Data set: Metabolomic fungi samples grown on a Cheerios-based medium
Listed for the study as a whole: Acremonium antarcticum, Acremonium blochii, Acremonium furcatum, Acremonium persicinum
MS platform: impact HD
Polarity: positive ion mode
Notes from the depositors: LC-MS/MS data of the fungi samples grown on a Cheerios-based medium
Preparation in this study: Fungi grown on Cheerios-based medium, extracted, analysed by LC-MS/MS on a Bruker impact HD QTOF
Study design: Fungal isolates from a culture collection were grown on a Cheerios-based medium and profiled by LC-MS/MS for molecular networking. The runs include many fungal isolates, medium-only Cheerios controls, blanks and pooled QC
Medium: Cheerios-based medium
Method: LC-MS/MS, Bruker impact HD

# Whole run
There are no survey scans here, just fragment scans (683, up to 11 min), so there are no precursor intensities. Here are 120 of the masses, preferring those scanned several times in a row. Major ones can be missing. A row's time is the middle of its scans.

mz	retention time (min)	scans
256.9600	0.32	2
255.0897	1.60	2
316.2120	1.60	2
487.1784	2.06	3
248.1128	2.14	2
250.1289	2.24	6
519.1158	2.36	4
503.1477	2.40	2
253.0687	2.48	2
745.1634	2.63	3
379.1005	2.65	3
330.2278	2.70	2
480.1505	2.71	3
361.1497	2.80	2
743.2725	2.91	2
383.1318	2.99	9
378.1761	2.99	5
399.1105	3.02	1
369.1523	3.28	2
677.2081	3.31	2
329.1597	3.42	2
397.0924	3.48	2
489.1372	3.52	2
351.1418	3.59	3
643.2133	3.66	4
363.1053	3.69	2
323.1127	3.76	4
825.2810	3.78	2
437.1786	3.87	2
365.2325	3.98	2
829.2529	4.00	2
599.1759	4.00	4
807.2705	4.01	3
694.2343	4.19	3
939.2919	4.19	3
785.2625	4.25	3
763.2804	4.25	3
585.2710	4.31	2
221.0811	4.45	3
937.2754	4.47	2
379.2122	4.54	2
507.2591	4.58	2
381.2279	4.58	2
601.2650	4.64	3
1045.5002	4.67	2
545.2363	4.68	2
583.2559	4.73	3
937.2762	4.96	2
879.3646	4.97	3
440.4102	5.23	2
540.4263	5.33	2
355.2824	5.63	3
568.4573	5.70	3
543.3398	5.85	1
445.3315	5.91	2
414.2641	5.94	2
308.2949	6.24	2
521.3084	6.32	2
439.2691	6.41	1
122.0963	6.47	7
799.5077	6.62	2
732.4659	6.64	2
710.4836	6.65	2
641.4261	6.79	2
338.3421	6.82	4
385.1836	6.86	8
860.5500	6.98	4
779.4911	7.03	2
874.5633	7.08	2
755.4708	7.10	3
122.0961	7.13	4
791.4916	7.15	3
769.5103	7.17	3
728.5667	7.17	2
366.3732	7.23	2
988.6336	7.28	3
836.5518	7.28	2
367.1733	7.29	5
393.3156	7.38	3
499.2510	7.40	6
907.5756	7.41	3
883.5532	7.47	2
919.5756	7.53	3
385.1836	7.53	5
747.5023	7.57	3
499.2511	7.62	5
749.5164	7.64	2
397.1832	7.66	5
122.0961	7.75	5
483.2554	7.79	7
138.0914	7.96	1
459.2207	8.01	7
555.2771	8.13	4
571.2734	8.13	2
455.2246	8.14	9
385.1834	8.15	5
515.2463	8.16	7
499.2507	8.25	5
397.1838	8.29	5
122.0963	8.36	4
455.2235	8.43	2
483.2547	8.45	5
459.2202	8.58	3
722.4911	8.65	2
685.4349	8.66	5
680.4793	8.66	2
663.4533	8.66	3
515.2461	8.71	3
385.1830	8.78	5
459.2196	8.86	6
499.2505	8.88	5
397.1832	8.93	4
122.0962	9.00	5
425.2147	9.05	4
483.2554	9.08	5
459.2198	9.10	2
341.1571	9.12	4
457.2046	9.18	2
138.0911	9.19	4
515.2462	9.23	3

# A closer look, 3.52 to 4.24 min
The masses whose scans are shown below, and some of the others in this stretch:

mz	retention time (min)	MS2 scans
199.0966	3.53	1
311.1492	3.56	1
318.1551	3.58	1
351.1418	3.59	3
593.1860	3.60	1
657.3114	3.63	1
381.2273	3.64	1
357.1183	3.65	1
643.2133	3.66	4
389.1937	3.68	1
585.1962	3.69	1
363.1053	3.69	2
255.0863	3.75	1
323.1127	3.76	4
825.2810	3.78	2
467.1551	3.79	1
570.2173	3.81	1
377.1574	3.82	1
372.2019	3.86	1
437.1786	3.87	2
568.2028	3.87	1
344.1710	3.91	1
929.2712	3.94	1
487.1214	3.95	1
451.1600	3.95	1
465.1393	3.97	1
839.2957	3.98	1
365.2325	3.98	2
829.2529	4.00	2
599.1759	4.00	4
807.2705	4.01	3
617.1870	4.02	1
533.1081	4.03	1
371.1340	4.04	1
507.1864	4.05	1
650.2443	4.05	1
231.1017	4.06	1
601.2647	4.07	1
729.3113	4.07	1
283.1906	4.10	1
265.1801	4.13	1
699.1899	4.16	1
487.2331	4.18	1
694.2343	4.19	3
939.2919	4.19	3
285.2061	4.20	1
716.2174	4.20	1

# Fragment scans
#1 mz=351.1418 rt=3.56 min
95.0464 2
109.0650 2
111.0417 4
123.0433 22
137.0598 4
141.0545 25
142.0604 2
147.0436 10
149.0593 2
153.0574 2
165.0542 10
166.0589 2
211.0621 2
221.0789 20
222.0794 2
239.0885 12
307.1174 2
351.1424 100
Likely formula C16H24O7 ([M+Na]+, ion C16H24NaO7+). This scan alone may not settle the call. Estimated probability 0.93.
Possible structures for C16H24O7 [M+Na]+ (probability):
- 0.11 CC(O)CC(=O)OC(C)CC=CC(=O)OC(C)CC=CC(=O)O (in silico)
- 0.89 not listed
Peak assignments:
- 95.0464: C4H8NaO+
- 109.0650: C7H9O+
- 111.0417: C4H8NaO2+
- 137.0598: C8H9O2+
- 141.0545: C7H9O3+
- 147.0436: C9H7O2+
- 149.0593: C9H9O2+
- 165.0542: C9H9O3+ loss of C7H15NaO4
- 239.0885: C10H16NaO5+ loss of C6H8O2
- 351.1424: precursor

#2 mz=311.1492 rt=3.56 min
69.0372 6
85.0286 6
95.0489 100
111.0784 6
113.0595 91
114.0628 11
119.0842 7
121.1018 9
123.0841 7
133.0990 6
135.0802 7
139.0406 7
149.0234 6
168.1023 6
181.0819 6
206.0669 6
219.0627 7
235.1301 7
Likely formula C16H22O6 ([M+H]+, ion C16H23O6+). Estimated probability 0.89.
Possible structures for C16H22O6 [M+H]+ (probability):
- 0.38 14-deoxymacrosphelide C, CC1CC=CC(=O)OC(C)CC(=O)OC(C)CC=CC(=O)O1
- 0.62 not listed
Peak assignments:
- 85.0286: C4H5O2+
- 95.0489: C6H7O+
- 113.0595: C6H9O2+ loss of C10H14O4
- 119.0842: C9H11+ loss of C7H12O6
- 121.1018: C9H13+ loss of C7H10O6
- 135.0802: C9H11O+ loss of C7H12O5
- 149.0234: C8H5O3+ loss of C8H18O3

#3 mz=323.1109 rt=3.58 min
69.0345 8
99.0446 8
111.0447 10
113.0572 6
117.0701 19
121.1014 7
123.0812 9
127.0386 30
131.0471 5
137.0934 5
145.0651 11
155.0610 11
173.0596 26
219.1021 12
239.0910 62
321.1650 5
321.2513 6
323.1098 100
Ion formula probably C14H20NaO7+. This ion alone may not settle the call. Estimated probability 0.69.
Peak assignments:
- 69.0345: C4H5O+
- 99.0446: C5H7O2+
- 111.0447: C6H7O2+
- 113.0572: C4H10NaO2+
- 117.0701: C9H9+
- 121.1014: C9H13+
- 127.0386: C6H7O3+ loss of C8H13NaO4
- 131.0471: C7H8NaO+ loss of C7H12O6
- 137.0934: C7H14NaO+ loss of C7H6O6
- 145.0651: C10H9O+
- 173.0596: C11H9O2+
- 219.1021: C13H15O3+
- 239.0910: C12H15O5+ loss of C2H5NaO2
- 323.1098: precursor

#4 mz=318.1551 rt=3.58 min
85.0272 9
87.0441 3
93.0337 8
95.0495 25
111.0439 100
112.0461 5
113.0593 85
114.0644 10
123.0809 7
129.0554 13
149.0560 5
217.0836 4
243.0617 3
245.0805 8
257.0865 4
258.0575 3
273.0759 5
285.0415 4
Ion formula probably C14H24NO7+. Estimated probability 0.71.
Peak assignments:
- 85.0272: C4H5O2+
- 93.0337: C6H5O+
- 95.0495: C6H7O+
- 111.0439: C6H7O2+
- 113.0593: C6H9O2+
- 129.0554: C6H9O3+ loss of C8H15NO4
- 217.0836: C13H13O3+

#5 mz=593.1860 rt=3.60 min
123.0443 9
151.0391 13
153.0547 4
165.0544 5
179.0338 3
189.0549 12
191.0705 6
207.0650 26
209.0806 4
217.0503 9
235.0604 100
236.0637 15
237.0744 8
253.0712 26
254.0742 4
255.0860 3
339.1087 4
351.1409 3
Likely formula C28H32O14 ([M+H]+, ion C28H33O14+). Estimated probability 0.80.
Peak assignments:
- 151.0391: C8H7O3+
- 153.0547: C8H9O3+
- 165.0544: C9H9O3+
- 189.0549: C11H9O3+
- 191.0705: C11H11O3+
- 207.0650: C11H11O4+
- 217.0503: C12H9O4+
- 235.0604: C12H11O5+
- 237.0744: C12H13O5+
- 253.0712: C12H13O6+

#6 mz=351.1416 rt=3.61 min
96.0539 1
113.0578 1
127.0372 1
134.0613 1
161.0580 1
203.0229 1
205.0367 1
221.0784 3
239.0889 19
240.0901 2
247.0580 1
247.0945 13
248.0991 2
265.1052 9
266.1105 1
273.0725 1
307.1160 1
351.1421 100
Likely formula C16H24O7 ([M+Na]+, ion C16H24NaO7+). Estimated probability 0.96.
Possible structures for C16H24O7 [M+Na]+ (probability):
- 0.12 CC(O)CC(=O)OC(C)CC=CC(=O)OC(C)CC=CC(=O)O (in silico)
- 0.88 not listed
Peak assignments:
- 113.0578: C4H10NaO2+
- 127.0372: C4H8NaO3+
- 221.0784: C10H14NaO4+ loss of C6H10O3
- 351.1421: precursor

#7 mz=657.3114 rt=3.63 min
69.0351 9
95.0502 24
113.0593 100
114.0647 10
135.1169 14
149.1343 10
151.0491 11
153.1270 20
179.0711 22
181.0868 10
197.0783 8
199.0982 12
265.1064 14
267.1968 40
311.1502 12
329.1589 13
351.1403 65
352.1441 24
Elutes with scan 1, and the two masses fit one molecule, C16H24O7, as [M+Na]+ there and [2M+H]+ here. That would make the ion C32H49O14+.
Peak assignments:
- 95.0502: C6H7O+
- 113.0593: C6H9O2+
- 135.1169: C10H15+
- 153.1270: C10H17O+
- 179.0711: C10H11O3+
- 181.0868: C10H13O3+
- 265.1064: C14H17O5+
- 267.1968: C16H27O3+
- 311.1502: C16H23O6+
- 329.1589: C16H25O7+
- 351.1403: C18H23O7+

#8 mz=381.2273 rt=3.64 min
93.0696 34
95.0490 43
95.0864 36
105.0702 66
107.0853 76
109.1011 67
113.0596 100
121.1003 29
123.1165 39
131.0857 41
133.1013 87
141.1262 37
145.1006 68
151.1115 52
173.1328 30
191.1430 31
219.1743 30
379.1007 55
Composition C21H33O6+; not identified further. Estimated probability 0.99.
Peak assignments:
- 93.0696: C7H9+
- 95.0490: C6H7O+
- 95.0864: C7H11+
- 105.0702: C8H9+
- 107.0853: C8H11+
- 109.1011: C8H13+
- 113.0596: C6H9O2+
- 121.1003: C9H13+
- 123.1165: C9H15+
- 131.0857: C10H11+
- 133.1013: C10H13+
- 141.1262: C9H17O+
- 145.1006: C11H13+
- 151.1115: C10H15O+
- 173.1328: C13H17+
- 191.1430: C13H19O+ loss of C8H14O5
- 219.1743: C15H23O+ loss of C6H10O5

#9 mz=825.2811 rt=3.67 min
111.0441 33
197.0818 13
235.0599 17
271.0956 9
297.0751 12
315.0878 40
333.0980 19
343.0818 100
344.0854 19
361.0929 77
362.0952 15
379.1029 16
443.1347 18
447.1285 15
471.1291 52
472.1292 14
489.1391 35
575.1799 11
Ion formula probably C38H49O20+. This ion alone may not settle the call. Estimated probability 0.56.
Peak assignments:
- 111.0441: C6H7O2+
- 197.0818: C10H13O4+
- 235.0599: C12H11O5+
- 271.0956: C16H15O4+
- 297.0751: C17H13O5+
- 315.0878: C17H15O6+
- 333.0980: C17H17O7+
- 343.0818: C18H15O7+
- 361.0929: C18H17O8+
- 379.1029: C18H19O9+
- 447.1285: C22H23O10+
- 471.1291: C24H23O10+
- 489.1391: C24H25O11+
- 575.1799: C21H35O18+

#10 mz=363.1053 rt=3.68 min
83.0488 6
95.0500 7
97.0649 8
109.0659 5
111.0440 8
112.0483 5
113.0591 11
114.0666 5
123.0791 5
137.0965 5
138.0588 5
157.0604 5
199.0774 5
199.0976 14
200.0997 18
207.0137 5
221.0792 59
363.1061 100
Ion formula probably C18H19O8+. This scan alone may not settle the call. Estimated probability 0.75.
Peak assignments:
- 83.0488: C5H7O+
- 95.0500: C6H7O+
- 97.0649: C6H9O+
- 109.0659: C7H9O+
- 111.0440: C6H7O2+
- 113.0591: C6H9O2+
- 137.0965: C9H13O+
- 199.0976: C10H15O4+ loss of C8H4O4
- 207.0137: C6H7O8+ loss of C12H12
- 221.0792: C12H13O4+ loss of C6H6O4
- 363.1061: precursor

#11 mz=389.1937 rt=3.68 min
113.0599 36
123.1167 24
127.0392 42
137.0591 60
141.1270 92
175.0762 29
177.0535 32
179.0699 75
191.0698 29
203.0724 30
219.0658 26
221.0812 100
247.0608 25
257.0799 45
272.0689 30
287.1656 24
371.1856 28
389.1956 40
Likely formula C22H28O6 ([M+H]+, ion C22H29O6+). Estimated probability 0.92.
Peak assignments:
- 113.0599: C6H9O2+
- 123.1167: C9H15+
- 127.0392: C6H7O3+
- 137.0591: C8H9O2+
- 141.1270: C9H17O+
- 175.0762: C11H11O2+
- 177.0535: C10H9O3+
- 179.0699: C10H11O3+
- 191.0698: C11H11O3+ loss of C11H18O3
- 219.0658: C12H11O4+ loss of C10H18O2
- 221.0812: C12H13O4+ loss of C10H16O2
- 247.0608: C13H11O5+ loss of C9H18O
- 257.0799: C15H13O4+ loss of C7H16O2
- 287.1656: C18H23O3+ loss of C4H6O3
- 371.1856: C22H27O5+ loss of H2O
- 389.1956: precursor

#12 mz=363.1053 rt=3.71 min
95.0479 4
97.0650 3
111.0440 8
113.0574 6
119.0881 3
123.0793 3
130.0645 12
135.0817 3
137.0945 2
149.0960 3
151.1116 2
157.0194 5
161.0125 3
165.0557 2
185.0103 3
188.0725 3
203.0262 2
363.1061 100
Composition C18H19O8+; not identified further. This scan alone may not settle the call.

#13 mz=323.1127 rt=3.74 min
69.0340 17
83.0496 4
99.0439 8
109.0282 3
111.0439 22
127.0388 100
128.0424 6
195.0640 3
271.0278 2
Ranked ion formulas (unconfirmed): C16H19O7+, score 0.88. Top candidate: [M+H]+ of C16H18O7. Under C16H19O7+: assigned ions: 127.0388 C6H7O3+, 111.0439 C6H7O2+, 99.0439 C5H7O2+, 83.0496 C5H7O+, 69.0340 C4H5O+.

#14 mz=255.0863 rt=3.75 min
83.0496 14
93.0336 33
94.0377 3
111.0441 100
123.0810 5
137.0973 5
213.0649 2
Likely formula C12H14O6 ([M+H]+, ion C12H15O6+). Estimated probability 0.72.
Peak assignments:
- 83.0496: C5H7O+ loss of C7H8O5
- 93.0336: C6H5O+ loss of C6H10O5
- 111.0441: C6H7O2+ loss of C6H8O4

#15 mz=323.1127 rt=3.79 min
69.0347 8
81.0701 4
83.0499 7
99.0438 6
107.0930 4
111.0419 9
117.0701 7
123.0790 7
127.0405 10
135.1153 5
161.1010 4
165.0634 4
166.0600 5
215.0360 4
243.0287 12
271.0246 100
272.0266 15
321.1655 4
Low-mass fragments fit 117.0701 C9H9+, 83.0499 C5H7O+, 69.0347 C4H5O+.

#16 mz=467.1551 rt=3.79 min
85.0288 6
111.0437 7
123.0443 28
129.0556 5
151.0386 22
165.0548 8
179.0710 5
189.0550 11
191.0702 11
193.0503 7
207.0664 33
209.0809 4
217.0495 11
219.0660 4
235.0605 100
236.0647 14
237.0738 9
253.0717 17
Ion formula probably C22H27O11+. Estimated probability 0.58.
Peak assignments:
- 85.0288: C4H5O2+
- 111.0437: C6H7O2+
- 129.0556: C6H9O3+
- 151.0386: C8H7O3+
- 165.0548: C9H9O3+
- 179.0710: C10H11O3+
- 189.0550: C11H9O3+
- 191.0702: C11H11O3+
- 193.0503: C10H9O4+
- 207.0664: C11H11O4+
- 209.0809: C11H13O4+
- 217.0495: C12H9O4+
- 219.0660: C12H11O4+
- 235.0605: C12H11O5+
- 237.0738: C12H13O5+
- 253.0717: C12H13O6+

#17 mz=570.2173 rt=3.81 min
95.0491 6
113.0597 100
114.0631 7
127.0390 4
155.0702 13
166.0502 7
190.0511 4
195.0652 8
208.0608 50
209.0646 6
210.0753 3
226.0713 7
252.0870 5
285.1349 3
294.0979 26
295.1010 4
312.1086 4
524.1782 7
Ion formula probably C26H36NO13+. Estimated probability 0.82.
Peak assignments:
- 95.0491: C6H7O+
- 113.0597: C6H9O2+
- 127.0390: C6H7O3+
- 155.0702: C8H11O3+
- 166.0502: C8H8NO3+
- 195.0652: C10H11O4+
- 208.0608: C10H10NO4+
- 226.0713: C10H12NO5+
- 252.0870: C12H14NO5+
- 294.0979: C14H16NO6+
- 312.1086: C14H18NO7+
- 524.1782: C24H30NO12+ loss of C2H6O

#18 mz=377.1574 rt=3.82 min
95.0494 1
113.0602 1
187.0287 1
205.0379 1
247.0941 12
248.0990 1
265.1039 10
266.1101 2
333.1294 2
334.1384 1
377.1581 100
Ion formula probably C18H26NaO7+. Estimated probability 0.88.
Peak assignments:
- 95.0494: C6H7O+
- 113.0602: C6H9O2+
- 265.1039: C12H18NaO5+ loss of C6H8O2
- 333.1294: C16H22NaO6+ loss of C2H4O
- 377.1581: precursor

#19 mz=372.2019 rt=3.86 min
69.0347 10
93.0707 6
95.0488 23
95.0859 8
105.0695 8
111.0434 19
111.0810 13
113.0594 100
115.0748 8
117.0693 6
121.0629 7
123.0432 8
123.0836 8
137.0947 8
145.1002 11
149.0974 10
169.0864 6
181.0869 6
Ion formula probably C18H30NO7+. Estimated probability 0.84.
Peak assignments:
- 93.0707: C7H9+
- 95.0488: C6H7O+
- 95.0859: C7H11+
- 105.0695: C8H9+
- 111.0434: C6H7O2+
- 111.0810: C7H11O+
- 113.0594: C6H9O2+
- 115.0748: C6H11O2+
- 117.0693: C9H9+
- 137.0947: C9H13O+
- 145.1002: C11H13+
- 169.0864: C9H13O3+
- 181.0869: C10H13O3+ loss of C8H17NO4

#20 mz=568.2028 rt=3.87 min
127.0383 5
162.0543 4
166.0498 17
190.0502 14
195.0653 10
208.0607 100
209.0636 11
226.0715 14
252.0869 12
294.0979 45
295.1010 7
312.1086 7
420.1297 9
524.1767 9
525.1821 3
Ion formula probably C26H34NO13+. Estimated probability 0.83.
Peak assignments:
- 127.0383: C6H7O3+
- 166.0498: C8H8NO3+
- 190.0502: C10H8NO3+
- 195.0653: C10H11O4+
- 208.0607: C10H10NO4+
- 226.0715: C10H12NO5+
- 252.0869: C12H14NO5+
- 294.0979: C14H16NO6+
- 312.1086: C14H18NO7+
- 420.1297: C20H22NO9+ loss of C6H12O4
- 524.1767: C24H30NO12+ loss of C2H4O

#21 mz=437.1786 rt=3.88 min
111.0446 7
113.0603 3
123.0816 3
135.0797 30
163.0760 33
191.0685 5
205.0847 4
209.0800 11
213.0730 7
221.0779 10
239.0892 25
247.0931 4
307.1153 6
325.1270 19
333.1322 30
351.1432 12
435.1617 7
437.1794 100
Likely formula C20H30O9 ([M+Na]+, ion C20H30NaO9+). Estimated probability 0.91.
Peak assignments:
- 111.0446: C6H7O2+
- 113.0603: C6H9O2+
- 135.0797: C9H11O+
- 163.0760: C10H11O2+
- 209.0800: C11H13O4+
- 213.0730: C8H14NaO5+
- 221.0779: C10H14NaO4+
- 247.0931: C12H16NaO4+ loss of C8H14O5
- 437.1794: precursor

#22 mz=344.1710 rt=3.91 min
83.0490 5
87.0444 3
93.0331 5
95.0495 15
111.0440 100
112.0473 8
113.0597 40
Ion formula probably C16H26NO7+. Estimated probability 0.81.
Peak assignments:
- 83.0490: C5H7O+
- 93.0331: C6H5O+
- 95.0495: C6H7O+
- 111.0440: C6H7O2+
- 113.0597: C6H9O2+

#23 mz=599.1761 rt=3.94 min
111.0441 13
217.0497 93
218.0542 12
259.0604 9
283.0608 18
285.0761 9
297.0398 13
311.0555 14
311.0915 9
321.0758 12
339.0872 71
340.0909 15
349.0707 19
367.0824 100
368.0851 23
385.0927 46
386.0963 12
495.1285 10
Likely formula C30H30O13 ([M+H]+, ion C30H31O13+). Estimated probability 0.82.
Peak assignments:
- 111.0441: C6H7O2+
- 217.0497: C12H9O4+
- 259.0604: C14H11O5+
- 283.0608: C16H11O5+
- 285.0761: C16H13O5+
- 297.0398: C16H9O6+
- 311.0555: C17H11O6+
- 311.0915: C18H15O5+
- 321.0758: C19H13O5+
- 339.0872: C19H15O6+
- 349.0707: C20H13O6+
- 367.0824: C20H15O7+
- 385.0927: C20H17O8+
- 495.1285: C26H23O10+ loss of C4H8O3

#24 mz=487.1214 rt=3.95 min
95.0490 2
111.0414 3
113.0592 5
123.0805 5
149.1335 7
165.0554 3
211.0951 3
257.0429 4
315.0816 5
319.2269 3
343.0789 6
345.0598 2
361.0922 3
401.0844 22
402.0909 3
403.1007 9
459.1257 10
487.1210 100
Losses from the precursor: CO to 459.1257. Ranked ion formulas (unconfirmed): C22H24NaO11+, score 0.29.

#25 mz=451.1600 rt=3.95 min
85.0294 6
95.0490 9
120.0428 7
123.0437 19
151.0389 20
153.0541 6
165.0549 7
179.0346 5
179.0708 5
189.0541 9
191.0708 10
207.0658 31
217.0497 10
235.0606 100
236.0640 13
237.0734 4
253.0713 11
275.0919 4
Ion formula probably C22H27O10+. Estimated probability 0.84.
Peak assignments:
- 85.0294: C4H5O2+
- 95.0490: C6H7O+
- 151.0389: C8H7O3+
- 153.0541: C8H9O3+
- 165.0549: C9H9O3+
- 179.0346: C9H7O4+
- 179.0708: C10H11O3+
- 189.0541: C11H9O3+
- 191.0708: C11H11O3+
- 207.0658: C11H11O4+
- 217.0497: C12H9O4+
- 235.0606: C12H11O5+
- 237.0734: C12H13O5+
- 253.0713: C12H13O6+ loss of C10H14O4
- 275.0919: C15H15O5+ loss of C7H12O5

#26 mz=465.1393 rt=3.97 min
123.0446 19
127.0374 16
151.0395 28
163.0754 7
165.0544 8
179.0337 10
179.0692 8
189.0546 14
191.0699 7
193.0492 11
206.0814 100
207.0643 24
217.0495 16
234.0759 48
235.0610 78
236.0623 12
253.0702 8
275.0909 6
No annotation.

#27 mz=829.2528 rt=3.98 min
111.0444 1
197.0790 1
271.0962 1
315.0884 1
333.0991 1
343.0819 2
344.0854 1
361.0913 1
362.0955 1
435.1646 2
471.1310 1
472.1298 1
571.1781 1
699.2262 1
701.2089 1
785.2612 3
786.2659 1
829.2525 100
Losses from the precursor: CO2 to 785.2612.

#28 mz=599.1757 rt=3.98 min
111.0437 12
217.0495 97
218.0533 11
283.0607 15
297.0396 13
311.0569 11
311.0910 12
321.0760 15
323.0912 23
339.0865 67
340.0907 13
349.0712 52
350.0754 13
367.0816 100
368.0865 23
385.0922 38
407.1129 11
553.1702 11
Likely formula C30H30O13 ([M+H]+, ion C30H31O13+). Estimated probability 0.83.
Peak assignments:
- 111.0437: C6H7O2+
- 217.0495: C12H9O4+
- 283.0607: C16H11O5+
- 297.0396: C16H9O6+
- 311.0910: C18H15O5+
- 321.0760: C19H13O5+
- 323.0912: C19H15O5+
- 339.0865: C19H15O6+
- 349.0712: C20H13O6+
- 367.0816: C20H15O7+
- 385.0922: C20H17O8+
- 407.1129: C23H19O7+ loss of C7H12O6
- 553.1702: C29H29O11+ loss of CH2O2

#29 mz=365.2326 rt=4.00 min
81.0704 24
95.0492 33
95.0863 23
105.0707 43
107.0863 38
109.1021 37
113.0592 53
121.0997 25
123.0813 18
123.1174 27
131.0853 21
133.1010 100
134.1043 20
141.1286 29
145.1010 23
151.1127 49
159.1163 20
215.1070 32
Ion formula probably C21H33O5+. Estimated probability 0.88.
Peak assignments:
- 81.0704: C6H9+
- 95.0492: C6H7O+
- 95.0863: C7H11+
- 105.0707: C8H9+
- 107.0863: C8H11+
- 109.1021: C8H13+
- 113.0592: C6H9O2+
- 121.0997: C9H13+
- 123.1174: C9H15+
- 131.0853: C10H11+
- 133.1010: C10H13+
- 145.1010: C11H13+
- 159.1163: C12H15+

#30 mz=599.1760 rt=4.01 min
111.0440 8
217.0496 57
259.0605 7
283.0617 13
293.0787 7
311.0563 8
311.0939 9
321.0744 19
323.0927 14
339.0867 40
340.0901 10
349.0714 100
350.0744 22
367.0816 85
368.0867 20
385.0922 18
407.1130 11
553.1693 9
Likely formula C30H30O13 ([M+H]+, ion C30H31O13+). Estimated probability 0.82.
Peak assignments:
- 111.0440: C6H7O2+
- 217.0496: C12H9O4+
- 259.0605: C14H11O5+
- 283.0617: C16H11O5+
- 293.0787: C18H13O4+
- 311.0563: C17H11O6+
- 311.0939: C11H19O10+
- 321.0744: C19H13O5+
- 323.0927: C19H15O5+
- 339.0867: C19H15O6+
- 349.0714: C20H13O6+
- 367.0816: C20H15O7+
- 385.0922: C20H17O8+
- 407.1130: C23H19O7+ loss of C7H12O6
- 553.1693: C29H29O11+ loss of CH2O2

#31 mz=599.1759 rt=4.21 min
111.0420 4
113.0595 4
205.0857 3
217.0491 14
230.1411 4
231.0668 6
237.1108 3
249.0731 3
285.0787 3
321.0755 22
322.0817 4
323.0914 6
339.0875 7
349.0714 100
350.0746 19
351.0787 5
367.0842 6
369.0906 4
Likely formula C30H30O13 ([M+H]+, ion C30H31O13+). This scan alone may not settle the call. Estimated probability 0.75.
Peak assignments:
- 113.0595: C6H9O2+
- 217.0491: C12H9O4+
- 321.0755: C19H13O5+
- 323.0914: C19H15O5+
- 339.0875: C19H15O6+
- 349.0714: C20H13O6+
- 367.0842: C13H19O12+

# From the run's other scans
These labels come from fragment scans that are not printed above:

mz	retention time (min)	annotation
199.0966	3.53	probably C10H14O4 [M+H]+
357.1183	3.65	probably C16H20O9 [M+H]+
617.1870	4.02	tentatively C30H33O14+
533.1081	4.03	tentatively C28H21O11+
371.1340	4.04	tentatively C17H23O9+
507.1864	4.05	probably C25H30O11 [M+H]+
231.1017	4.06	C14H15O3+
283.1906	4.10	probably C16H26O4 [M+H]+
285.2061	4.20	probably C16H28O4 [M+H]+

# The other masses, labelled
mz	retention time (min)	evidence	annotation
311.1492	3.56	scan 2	probably C16H22O6 [M+H]+
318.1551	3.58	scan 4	tentatively C14H24NO7+
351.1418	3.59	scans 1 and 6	probably C16H24O7 [M+Na]+
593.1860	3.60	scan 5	probably C28H32O14 [M+H]+
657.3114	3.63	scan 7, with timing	probably [2M+H]+ of the molecule that gives 351.1418 (C16H24O7)
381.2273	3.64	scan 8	C21H33O6+
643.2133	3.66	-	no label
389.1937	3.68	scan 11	probably C22H28O6 [M+H]+
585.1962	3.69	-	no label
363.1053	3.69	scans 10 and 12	tentatively C18H19O8+
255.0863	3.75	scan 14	probably C12H14O6 [M+H]+
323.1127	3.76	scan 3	tentatively C14H20NaO7+
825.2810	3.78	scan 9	tentatively C38H49O20+
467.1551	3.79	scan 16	tentatively C22H27O11+
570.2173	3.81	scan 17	tentatively C26H36NO13+
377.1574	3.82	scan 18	tentatively C18H26NaO7+
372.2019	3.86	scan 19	tentatively C18H30NO7+
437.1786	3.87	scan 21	probably C20H30O9 [M+Na]+
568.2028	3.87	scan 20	tentatively C26H34NO13+
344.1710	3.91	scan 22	tentatively C16H26NO7+
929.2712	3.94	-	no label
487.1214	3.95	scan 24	no label
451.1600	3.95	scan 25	tentatively C22H27O10+
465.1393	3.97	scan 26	no label
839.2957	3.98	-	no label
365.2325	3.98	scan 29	tentatively C21H33O5+
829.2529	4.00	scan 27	no label
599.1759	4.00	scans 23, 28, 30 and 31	probably C30H30O13 [M+H]+
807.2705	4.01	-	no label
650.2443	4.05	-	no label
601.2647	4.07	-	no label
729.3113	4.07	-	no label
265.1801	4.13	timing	probably [M+H-H2O]+ of the molecule that gives 283.1906 (C16H26O4)
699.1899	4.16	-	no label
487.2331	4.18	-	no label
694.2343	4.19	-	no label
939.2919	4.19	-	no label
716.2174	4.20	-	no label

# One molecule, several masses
- At 3.59 min, 2 masses probably come from one molecule, C16H24O7: 351.1418 [M+Na]+ and 657.3114 [2M+H]+.
- At 4.10 min, 2 masses probably come from one molecule, C16H26O4: 283.1906 [M+H]+ and 265.1801 [M+H-H2O]+.